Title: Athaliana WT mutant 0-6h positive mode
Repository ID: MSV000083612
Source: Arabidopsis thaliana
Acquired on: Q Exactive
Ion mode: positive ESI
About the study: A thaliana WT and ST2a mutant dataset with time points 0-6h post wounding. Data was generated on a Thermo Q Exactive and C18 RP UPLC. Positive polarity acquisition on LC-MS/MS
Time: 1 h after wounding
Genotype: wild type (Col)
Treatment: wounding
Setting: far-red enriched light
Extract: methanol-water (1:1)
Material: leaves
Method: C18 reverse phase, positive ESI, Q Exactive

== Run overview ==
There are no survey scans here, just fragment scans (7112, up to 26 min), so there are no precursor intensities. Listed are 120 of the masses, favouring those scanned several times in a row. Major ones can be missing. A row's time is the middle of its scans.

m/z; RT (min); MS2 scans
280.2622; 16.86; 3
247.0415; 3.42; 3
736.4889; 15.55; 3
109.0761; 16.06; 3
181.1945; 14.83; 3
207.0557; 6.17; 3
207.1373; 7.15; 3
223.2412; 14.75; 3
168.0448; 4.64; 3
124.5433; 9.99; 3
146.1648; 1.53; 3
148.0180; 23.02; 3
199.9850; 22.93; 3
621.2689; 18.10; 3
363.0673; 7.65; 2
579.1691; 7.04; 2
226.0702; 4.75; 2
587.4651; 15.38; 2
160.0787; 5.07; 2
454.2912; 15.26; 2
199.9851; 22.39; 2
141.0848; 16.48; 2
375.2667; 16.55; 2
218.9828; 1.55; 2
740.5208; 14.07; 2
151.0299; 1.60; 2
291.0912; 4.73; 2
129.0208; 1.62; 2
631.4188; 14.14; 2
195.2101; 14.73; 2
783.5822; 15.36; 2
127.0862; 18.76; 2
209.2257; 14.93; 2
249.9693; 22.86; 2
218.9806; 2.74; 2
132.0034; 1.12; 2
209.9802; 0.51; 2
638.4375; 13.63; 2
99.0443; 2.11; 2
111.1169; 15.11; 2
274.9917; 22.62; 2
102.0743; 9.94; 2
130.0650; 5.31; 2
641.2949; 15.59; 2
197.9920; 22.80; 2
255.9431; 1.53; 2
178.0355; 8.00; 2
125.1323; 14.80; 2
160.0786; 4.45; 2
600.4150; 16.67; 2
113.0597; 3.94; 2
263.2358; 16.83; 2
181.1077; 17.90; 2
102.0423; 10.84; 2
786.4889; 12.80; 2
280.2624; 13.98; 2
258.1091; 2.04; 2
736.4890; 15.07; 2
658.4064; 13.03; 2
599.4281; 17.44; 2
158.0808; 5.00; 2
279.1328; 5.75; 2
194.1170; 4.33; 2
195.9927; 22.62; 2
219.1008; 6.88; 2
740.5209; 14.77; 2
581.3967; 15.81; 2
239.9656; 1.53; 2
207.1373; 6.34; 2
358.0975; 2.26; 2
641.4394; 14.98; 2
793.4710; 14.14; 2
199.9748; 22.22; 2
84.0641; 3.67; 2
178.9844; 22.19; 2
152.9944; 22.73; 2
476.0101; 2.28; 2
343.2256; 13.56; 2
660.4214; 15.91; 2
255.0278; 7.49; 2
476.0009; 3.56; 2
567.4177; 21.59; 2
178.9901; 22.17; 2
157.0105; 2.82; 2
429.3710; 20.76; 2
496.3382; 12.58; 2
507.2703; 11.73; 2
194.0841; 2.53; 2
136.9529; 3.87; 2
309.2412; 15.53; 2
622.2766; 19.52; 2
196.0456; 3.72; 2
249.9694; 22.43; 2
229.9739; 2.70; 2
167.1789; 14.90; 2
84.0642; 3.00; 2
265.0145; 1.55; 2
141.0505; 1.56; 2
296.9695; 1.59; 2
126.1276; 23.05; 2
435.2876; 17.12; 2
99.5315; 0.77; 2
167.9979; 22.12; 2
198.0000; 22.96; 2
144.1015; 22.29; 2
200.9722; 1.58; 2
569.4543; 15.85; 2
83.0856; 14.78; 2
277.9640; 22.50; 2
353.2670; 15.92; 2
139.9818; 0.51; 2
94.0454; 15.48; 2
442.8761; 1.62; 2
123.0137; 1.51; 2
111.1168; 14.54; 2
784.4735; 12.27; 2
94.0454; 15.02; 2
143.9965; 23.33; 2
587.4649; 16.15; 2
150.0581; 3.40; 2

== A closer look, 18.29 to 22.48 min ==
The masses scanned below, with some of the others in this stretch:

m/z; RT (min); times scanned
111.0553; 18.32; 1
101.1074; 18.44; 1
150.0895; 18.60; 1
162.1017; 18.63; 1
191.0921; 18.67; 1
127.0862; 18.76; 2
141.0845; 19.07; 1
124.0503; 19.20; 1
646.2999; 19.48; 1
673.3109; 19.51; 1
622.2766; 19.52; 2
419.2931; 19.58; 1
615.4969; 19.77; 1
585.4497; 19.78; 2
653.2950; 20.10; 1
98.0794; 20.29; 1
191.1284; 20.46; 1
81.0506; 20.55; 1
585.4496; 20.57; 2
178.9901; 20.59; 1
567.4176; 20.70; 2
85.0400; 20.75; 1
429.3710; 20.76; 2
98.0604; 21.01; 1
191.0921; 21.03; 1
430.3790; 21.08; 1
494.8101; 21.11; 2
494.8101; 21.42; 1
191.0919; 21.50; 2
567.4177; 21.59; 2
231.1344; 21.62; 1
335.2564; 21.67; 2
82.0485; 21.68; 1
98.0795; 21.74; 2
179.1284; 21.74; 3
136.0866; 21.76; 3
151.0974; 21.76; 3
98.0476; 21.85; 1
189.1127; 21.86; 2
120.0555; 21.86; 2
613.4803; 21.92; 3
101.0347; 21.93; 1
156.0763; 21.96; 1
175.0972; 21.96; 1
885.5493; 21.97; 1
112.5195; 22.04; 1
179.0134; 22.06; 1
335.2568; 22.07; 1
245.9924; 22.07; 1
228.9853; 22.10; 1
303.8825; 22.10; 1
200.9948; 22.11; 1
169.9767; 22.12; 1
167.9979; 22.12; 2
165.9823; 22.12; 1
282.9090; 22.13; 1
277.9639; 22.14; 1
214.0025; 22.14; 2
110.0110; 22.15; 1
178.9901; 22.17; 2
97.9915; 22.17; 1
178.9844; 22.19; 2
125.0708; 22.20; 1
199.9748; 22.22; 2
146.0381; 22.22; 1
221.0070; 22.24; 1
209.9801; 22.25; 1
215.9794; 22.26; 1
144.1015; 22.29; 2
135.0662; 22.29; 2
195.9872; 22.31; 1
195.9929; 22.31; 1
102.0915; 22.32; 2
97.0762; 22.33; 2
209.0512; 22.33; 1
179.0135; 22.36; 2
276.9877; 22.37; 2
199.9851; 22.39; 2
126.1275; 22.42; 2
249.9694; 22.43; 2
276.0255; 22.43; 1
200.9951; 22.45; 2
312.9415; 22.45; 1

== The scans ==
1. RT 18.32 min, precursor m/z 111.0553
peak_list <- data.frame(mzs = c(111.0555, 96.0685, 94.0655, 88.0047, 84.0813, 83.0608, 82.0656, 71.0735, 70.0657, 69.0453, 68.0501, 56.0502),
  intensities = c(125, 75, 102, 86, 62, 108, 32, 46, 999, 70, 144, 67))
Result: Mass differences fit CO to 83.0608, HNCO to 68.0501. Best ion formula, uncertain: C5H7N2O+. Another ion of the same compound would help confirm this.

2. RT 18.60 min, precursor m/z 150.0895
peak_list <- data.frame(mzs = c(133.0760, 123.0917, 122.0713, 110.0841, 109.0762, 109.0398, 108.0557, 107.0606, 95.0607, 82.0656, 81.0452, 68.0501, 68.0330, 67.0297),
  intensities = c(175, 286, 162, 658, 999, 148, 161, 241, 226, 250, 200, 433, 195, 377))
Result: Low-mass fragments fit 109.0762 C6H9N2+, 107.0606 C6H7N2+, 95.0607 C5H7N2+, 82.0656 C5H8N+, 68.0501 C4H6N+. No formula scored well. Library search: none.

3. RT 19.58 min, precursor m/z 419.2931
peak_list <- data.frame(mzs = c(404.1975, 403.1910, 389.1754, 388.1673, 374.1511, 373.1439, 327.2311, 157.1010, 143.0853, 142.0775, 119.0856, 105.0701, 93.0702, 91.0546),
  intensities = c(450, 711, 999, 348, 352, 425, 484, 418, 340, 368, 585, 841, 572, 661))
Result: Low-mass fragments fit 157.1010 C12H13+, 119.0856 C9H11+, 105.0701 C8H9+, 93.0702 C7H9+, 91.0546 C7H7+. No formula scored well. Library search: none.

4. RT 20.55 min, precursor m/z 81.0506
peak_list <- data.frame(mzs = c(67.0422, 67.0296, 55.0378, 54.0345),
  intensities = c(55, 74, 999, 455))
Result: No formula scored well. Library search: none.

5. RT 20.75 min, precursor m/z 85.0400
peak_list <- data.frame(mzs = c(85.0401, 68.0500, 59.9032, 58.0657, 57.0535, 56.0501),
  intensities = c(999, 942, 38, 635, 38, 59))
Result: No formula scored well. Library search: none.

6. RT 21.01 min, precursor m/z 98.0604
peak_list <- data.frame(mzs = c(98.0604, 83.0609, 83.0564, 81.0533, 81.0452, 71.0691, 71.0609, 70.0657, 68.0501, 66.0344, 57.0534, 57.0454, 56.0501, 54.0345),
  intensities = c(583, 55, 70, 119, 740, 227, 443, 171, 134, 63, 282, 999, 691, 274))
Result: Mass differences fit CO to 70.0657, CH2O to 68.0501, C2H2O to 56.0501. Low-mass fragments fit 70.0657 C4H8N+, 68.0501 C4H6N+, 57.0454 C2H5N2+, 56.0501 C3H6N+, 54.0345 C3H4N+. No formula scored well. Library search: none.

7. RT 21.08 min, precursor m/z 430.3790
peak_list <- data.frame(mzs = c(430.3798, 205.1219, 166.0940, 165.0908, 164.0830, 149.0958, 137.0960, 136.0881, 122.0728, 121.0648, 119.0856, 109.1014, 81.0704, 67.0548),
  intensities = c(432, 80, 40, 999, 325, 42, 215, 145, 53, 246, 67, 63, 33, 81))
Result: Low-mass fragments fit 119.0856 C9H11+, 109.1014 C8H13+, 67.0548 C5H7+. No formula scored well. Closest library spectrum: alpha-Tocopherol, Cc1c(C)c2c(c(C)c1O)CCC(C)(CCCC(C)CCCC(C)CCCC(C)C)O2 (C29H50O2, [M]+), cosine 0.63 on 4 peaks; too weak to name it.

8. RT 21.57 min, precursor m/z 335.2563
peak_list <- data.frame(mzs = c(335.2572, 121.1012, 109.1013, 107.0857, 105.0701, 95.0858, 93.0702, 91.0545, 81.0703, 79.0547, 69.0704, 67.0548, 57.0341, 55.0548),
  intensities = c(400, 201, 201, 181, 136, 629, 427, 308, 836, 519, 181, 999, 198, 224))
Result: Peaks explained: 95.0858 C7H11+, 81.0703 C6H9+, 79.0547 C6H7+, 67.0548 C5H7+. A weak lead: MG 18:3, C21H36O4, [M+H-H2O]+.

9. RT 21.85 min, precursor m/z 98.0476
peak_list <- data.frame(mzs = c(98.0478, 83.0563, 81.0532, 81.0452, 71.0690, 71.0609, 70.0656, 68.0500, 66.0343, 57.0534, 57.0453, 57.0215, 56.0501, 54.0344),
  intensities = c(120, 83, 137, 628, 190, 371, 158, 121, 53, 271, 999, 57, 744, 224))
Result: Low-mass fragments fit 81.0452 C4H5N2+, 68.0500 C4H6N+, 57.0453 C2H5N2+, 56.0501 C3H6N+, 54.0344 C3H4N+. No formula scored well. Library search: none.

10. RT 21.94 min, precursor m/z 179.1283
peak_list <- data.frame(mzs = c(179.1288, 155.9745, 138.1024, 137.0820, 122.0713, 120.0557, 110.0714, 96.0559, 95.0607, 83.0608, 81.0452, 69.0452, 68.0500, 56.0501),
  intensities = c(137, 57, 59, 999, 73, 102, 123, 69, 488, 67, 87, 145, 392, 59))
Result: Assigned product ions: 137.0820 C6H9N4+, 95.0607 C5H7N2+, 68.0500 C4H6N+. Ion formula C9H15N4+; adduct and structure open.

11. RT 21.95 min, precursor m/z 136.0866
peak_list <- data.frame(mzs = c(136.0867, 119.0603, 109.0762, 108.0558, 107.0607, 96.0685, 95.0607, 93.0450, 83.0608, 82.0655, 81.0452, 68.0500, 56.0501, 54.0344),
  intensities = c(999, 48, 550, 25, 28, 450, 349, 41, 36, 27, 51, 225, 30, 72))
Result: Assigned ions: 109.0762 C6H9N2+, 95.0607 C5H7N2+, 68.0500 C4H6N+. Ion formula C7H10N3+; adduct and structure open.

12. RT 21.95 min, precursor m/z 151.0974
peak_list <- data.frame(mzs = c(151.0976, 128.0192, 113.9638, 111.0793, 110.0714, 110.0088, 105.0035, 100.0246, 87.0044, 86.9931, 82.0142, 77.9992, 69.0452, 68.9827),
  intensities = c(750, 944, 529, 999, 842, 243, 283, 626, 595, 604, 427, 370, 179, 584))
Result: Assigned ions: 110.0714 C5H8N3+, 69.0452 C3H5N2+. Ion formula C7H11N4+; adduct and structure open. Some main peaks are unassigned, so the spectrum may be mixed.

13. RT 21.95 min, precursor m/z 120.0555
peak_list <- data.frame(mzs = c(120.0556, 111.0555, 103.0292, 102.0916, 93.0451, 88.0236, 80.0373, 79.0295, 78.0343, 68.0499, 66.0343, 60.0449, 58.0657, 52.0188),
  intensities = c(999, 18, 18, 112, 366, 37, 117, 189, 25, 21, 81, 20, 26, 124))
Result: Peaks explained: 93.0451 C5H5N2+, 79.0295 C4H3N2+, 52.0188 C3H2N+. Ion formula C6H6N3+; adduct and structure open.

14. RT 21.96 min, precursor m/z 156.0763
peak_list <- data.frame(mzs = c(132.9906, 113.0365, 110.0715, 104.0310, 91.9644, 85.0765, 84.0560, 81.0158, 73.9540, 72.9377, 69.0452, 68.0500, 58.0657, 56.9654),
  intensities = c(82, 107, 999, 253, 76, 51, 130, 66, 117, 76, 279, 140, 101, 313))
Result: Fragment formulas: 110.0715 C5H8N3+, 84.0560 C3H6N3+, 69.0452 C3H5N2+, 68.0500 C4H6N+. Ion C6H10N3O2+, likely [M+H]+ of C6H9N3O2; structure open.
Candidates for C6H9N3O2 [M+H]+, with the chance of each: histidine, NC(Cc1c[nH]cn1)C(=O)O, p=0.22; 2-(2-amino-1-methylimidazol-4-yl)acetic acid, Cn1cc(CC(=O)O)nc1N, p=0.04; Cc1ncc(N)n1CC(=O)O (in silico), p=0.03; other, p=0.71

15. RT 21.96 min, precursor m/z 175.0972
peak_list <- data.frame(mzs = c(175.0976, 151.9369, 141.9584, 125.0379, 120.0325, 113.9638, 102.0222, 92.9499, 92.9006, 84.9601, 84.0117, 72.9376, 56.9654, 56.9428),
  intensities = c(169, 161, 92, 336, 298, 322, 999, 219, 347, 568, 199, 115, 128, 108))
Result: Ion formula C9H11N4+; adduct and structure open. A better scan would help confirm this. Some main peaks are unassigned, so the spectrum may be mixed.

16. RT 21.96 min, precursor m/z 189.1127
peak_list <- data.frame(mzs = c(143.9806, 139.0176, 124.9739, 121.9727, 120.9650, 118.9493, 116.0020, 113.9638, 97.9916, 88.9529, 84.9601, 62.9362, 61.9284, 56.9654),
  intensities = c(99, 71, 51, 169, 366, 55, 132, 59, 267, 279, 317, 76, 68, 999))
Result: Ion formula C10H13N4+; adduct and structure open. A better scan would help confirm this. Some main peaks are unassigned, so the spectrum may be mixed.

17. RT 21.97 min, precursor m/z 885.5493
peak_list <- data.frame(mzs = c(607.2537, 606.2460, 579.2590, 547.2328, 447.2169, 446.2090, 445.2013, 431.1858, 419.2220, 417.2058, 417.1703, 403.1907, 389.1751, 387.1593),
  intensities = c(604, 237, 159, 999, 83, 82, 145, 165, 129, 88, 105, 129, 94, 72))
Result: Peaks explained: 607.2537 C35H35N4O6+, 579.2590 C34H35N4O5+, 547.2328 C33H31N4O4+. [M+H]+ of C55H72N4O6; a weak lead is Pheophytin-b, C=Cc1c(C)c2cc3nc(c4c5[nH]c(cc6nc(cc1[nH]2)C(C=O)=C6CC)c(C)c5C(=O)C4C(=O)OC)C(CCC(=O)OCC=C(C)CCCC(C)CCCC(C)CCCC(C)C)C3C or something close to it.

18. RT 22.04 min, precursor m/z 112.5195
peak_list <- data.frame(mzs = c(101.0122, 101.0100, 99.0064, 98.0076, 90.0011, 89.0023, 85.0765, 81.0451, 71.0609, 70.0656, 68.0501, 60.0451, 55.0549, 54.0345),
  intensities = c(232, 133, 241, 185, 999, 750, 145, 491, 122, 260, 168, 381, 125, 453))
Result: No formula scored well. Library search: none.

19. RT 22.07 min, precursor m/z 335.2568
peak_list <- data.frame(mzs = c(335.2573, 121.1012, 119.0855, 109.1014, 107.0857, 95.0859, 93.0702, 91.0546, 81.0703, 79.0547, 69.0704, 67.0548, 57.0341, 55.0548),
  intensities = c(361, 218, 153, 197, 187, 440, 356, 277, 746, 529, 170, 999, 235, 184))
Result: Assigned ions: 81.0703 C6H9+, 79.0547 C6H7+, 67.0548 C5H7+. Ion formula C21H35O3+; adduct and structure open.

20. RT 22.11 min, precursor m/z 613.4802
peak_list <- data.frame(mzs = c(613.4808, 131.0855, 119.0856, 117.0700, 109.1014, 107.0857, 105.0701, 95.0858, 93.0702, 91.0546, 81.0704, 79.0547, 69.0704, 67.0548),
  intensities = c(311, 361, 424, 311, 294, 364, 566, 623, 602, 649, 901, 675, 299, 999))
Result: Peaks explained: 81.0704 C6H9+, 67.0548 C5H7+. Ion C39H65O5+, likely [M+H]+ of C39H64O5; structure open. Likely class: Glycerolipids.

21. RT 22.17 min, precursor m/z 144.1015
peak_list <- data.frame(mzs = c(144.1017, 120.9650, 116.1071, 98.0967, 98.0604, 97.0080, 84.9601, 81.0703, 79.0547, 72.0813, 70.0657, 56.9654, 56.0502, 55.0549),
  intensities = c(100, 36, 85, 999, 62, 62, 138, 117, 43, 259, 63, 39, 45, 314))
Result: Ion formula C7H14NO2+; adduct and structure open.

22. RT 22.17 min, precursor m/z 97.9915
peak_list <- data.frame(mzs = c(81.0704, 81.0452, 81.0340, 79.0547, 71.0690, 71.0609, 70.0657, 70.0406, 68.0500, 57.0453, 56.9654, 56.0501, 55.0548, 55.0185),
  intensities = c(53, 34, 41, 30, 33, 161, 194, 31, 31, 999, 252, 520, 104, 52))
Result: No formula scored well. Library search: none.

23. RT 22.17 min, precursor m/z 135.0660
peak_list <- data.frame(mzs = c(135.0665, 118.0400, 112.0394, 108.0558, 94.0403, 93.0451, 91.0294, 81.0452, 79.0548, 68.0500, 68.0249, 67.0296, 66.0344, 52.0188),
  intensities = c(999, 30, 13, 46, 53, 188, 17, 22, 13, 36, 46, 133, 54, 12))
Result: Peaks explained: 93.0451 C5H5N2+, 67.0296 C3H3N2+, 66.0344 C4H4N+. Ion C6H7N4+, likely [M+H]+ of C6H6N4; structure open.
Candidates for C6H6N4 [M+H]+, with the chance of each: (4-methylpyrimidin-2-yl)cyanamide, Cc1ccnc(NC#N)n1, p=0.13; 2,5-dimethylimidazo[4,5-d]imidazole, CC1=NC2=NC(C)=NC2=N1, p=0.04; other, p=0.83

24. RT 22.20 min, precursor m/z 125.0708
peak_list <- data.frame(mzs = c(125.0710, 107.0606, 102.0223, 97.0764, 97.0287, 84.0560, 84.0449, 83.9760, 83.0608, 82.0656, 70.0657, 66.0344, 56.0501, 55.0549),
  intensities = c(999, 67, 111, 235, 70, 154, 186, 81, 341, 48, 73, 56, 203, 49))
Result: Fragments: 107.0606 C6H7N2+, 97.0764 C5H9N2+, 84.0449 C4H6NO+, 83.0608 C4H7N2+, 70.0657 C4H8N+, 56.0501 C3H6N+. Ion formula C6H9N2O+; adduct and structure open.

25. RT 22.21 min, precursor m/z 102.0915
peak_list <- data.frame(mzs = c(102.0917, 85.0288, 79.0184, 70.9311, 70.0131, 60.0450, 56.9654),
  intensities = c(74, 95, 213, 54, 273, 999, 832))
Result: Mass differences fit C3H6 to 60.0450. Low-mass fragments fit 60.0450 C2H6NO+. No formula scored well. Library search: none.

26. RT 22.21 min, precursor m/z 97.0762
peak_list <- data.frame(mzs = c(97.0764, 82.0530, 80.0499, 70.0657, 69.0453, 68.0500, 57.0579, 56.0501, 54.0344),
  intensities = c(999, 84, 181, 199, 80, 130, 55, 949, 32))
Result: Fragment formulas: 80.0499 C5H6N+, 70.0657 C4H8N+, 56.0501 C3H6N+. Ion formula C5H9N2+; adduct and structure open.

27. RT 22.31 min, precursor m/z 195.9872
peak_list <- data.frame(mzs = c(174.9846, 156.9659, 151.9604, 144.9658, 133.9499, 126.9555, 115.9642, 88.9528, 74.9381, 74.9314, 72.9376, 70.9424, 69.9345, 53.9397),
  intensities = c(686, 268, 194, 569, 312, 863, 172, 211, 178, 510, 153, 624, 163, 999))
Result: Likely inorganic or metal-containing ion.

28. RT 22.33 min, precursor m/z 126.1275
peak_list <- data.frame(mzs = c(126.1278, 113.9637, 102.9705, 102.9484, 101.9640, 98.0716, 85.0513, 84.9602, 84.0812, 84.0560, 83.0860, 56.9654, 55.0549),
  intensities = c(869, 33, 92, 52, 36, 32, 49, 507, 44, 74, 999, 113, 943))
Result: Assigned ions: 84.0812 C5H10N+, 83.0860 C6H11+, 55.0549 C4H7+. Ion formula C8H16N+; adduct and structure open.

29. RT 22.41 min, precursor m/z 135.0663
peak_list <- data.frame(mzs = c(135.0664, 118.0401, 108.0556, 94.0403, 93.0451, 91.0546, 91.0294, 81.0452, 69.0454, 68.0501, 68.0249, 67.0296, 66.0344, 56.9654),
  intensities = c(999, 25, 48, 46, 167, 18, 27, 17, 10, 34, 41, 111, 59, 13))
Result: Fragments: 108.0556 C5H6N3+, 93.0451 C5H5N2+, 67.0296 C3H3N2+, 66.0344 C4H4N+. Ion C6H7N4+, likely [M+H]+ of C6H6N4; structure open.
Candidates for C6H6N4 [M+H]+, with the chance of each: (4-methylpyrimidin-2-yl)cyanamide, Cc1ccnc(NC#N)n1, p=0.13; 2,5-dimethylimidazo[4,5-d]imidazole, CC1=NC2=NC(C)=NC2=N1, p=0.04; other, p=0.83

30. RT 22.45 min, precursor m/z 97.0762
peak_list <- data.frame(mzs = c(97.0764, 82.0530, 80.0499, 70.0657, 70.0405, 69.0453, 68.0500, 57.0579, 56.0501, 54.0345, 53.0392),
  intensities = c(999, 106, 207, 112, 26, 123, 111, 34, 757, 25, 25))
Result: Fragment formulas: 80.0499 C5H6N+, 70.0657 C4H8N+, 69.0453 C3H5N2+, 56.0501 C3H6N+. Ion formula C5H9N2+; adduct and structure open.

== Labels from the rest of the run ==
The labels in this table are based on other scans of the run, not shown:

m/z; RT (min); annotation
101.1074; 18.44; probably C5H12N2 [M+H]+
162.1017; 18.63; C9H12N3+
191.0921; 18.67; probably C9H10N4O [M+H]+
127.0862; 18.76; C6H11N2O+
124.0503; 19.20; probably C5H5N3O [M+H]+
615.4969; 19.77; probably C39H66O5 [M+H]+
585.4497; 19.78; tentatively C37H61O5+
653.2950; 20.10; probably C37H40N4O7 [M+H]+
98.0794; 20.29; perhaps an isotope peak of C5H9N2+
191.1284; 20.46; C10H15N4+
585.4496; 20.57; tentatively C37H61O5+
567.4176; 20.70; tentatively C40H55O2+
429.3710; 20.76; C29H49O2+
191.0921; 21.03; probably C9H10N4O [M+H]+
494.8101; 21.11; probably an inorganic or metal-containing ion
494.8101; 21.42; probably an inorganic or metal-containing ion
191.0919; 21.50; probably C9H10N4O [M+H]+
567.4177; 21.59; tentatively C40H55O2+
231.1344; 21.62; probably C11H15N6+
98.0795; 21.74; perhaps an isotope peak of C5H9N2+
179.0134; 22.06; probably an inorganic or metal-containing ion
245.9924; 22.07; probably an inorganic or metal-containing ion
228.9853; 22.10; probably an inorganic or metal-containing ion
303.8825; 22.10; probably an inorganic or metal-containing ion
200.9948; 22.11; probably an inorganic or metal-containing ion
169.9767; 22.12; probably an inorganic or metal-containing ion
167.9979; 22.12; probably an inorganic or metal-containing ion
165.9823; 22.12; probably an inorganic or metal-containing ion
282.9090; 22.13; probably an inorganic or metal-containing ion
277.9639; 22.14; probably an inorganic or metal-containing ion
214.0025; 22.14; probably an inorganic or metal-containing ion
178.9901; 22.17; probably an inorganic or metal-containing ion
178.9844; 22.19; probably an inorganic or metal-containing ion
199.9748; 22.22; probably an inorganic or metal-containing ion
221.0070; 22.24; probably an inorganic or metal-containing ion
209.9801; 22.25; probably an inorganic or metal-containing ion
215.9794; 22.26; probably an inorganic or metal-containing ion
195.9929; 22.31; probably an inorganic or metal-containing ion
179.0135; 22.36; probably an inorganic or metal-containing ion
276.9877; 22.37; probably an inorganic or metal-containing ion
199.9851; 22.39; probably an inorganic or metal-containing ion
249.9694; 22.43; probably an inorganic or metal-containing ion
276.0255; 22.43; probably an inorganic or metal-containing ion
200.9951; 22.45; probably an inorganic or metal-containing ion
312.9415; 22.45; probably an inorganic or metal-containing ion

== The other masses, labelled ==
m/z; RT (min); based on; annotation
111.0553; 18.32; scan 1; tentatively C5H7N2O+
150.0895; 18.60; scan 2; no label
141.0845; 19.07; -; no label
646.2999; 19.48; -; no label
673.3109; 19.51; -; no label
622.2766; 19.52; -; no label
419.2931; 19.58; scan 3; no label
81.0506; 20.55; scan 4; no label
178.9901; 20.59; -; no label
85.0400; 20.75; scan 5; no label
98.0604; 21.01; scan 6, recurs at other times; no label (perhaps background, or a peak's tail)
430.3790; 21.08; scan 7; no label
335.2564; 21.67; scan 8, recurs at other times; tentatively MG 18:3, C21H36O4 [M+H-H2O]+ (perhaps background, or a peak's tail)
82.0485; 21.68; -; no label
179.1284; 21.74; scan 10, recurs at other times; C9H15N4+ (perhaps background, or a peak's tail)
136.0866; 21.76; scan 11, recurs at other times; C7H10N3+ (perhaps background, or a peak's tail)
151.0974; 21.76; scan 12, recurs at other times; probably C7H11N4+ (the spectrum may be mixed) (perhaps background, or a peak's tail)
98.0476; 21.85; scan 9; no label
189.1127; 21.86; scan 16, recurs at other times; probably C10H13N4+ (the spectrum may be mixed) (perhaps background, or a peak's tail)
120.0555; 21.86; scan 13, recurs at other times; C6H6N3+ (perhaps background, or a peak's tail)
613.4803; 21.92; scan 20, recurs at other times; probably C39H64O5 [M+H]+ (perhaps background, or a peak's tail)
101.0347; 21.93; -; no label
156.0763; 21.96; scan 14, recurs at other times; probably C6H9N3O2 [M+H]+ (perhaps background, or a peak's tail)
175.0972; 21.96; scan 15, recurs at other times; probably C9H11N4+ (the spectrum may be mixed) (perhaps background, or a peak's tail)
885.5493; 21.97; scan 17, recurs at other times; tentatively Pheophytin-b or an isomer, C55H72N4O6 [M+H]+ (perhaps background, or a peak's tail)
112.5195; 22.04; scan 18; no label
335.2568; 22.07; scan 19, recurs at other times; C21H35O3+ (perhaps background, or a peak's tail)
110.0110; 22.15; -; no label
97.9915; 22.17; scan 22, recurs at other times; no label (perhaps background, or a peak's tail)
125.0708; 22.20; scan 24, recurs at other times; C6H9N2O+ (perhaps background, or a peak's tail)
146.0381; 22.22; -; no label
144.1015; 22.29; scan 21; C7H14NO2+
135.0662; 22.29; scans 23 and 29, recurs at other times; probably C6H6N4 [M+H]+ (perhaps background, or a peak's tail)
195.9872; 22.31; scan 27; probably an inorganic or metal-containing ion
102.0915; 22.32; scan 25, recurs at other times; no label (perhaps background, or a peak's tail)
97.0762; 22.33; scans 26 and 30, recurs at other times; C5H9N2+ (perhaps background, or a peak's tail)
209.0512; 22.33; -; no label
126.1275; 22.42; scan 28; C8H16N+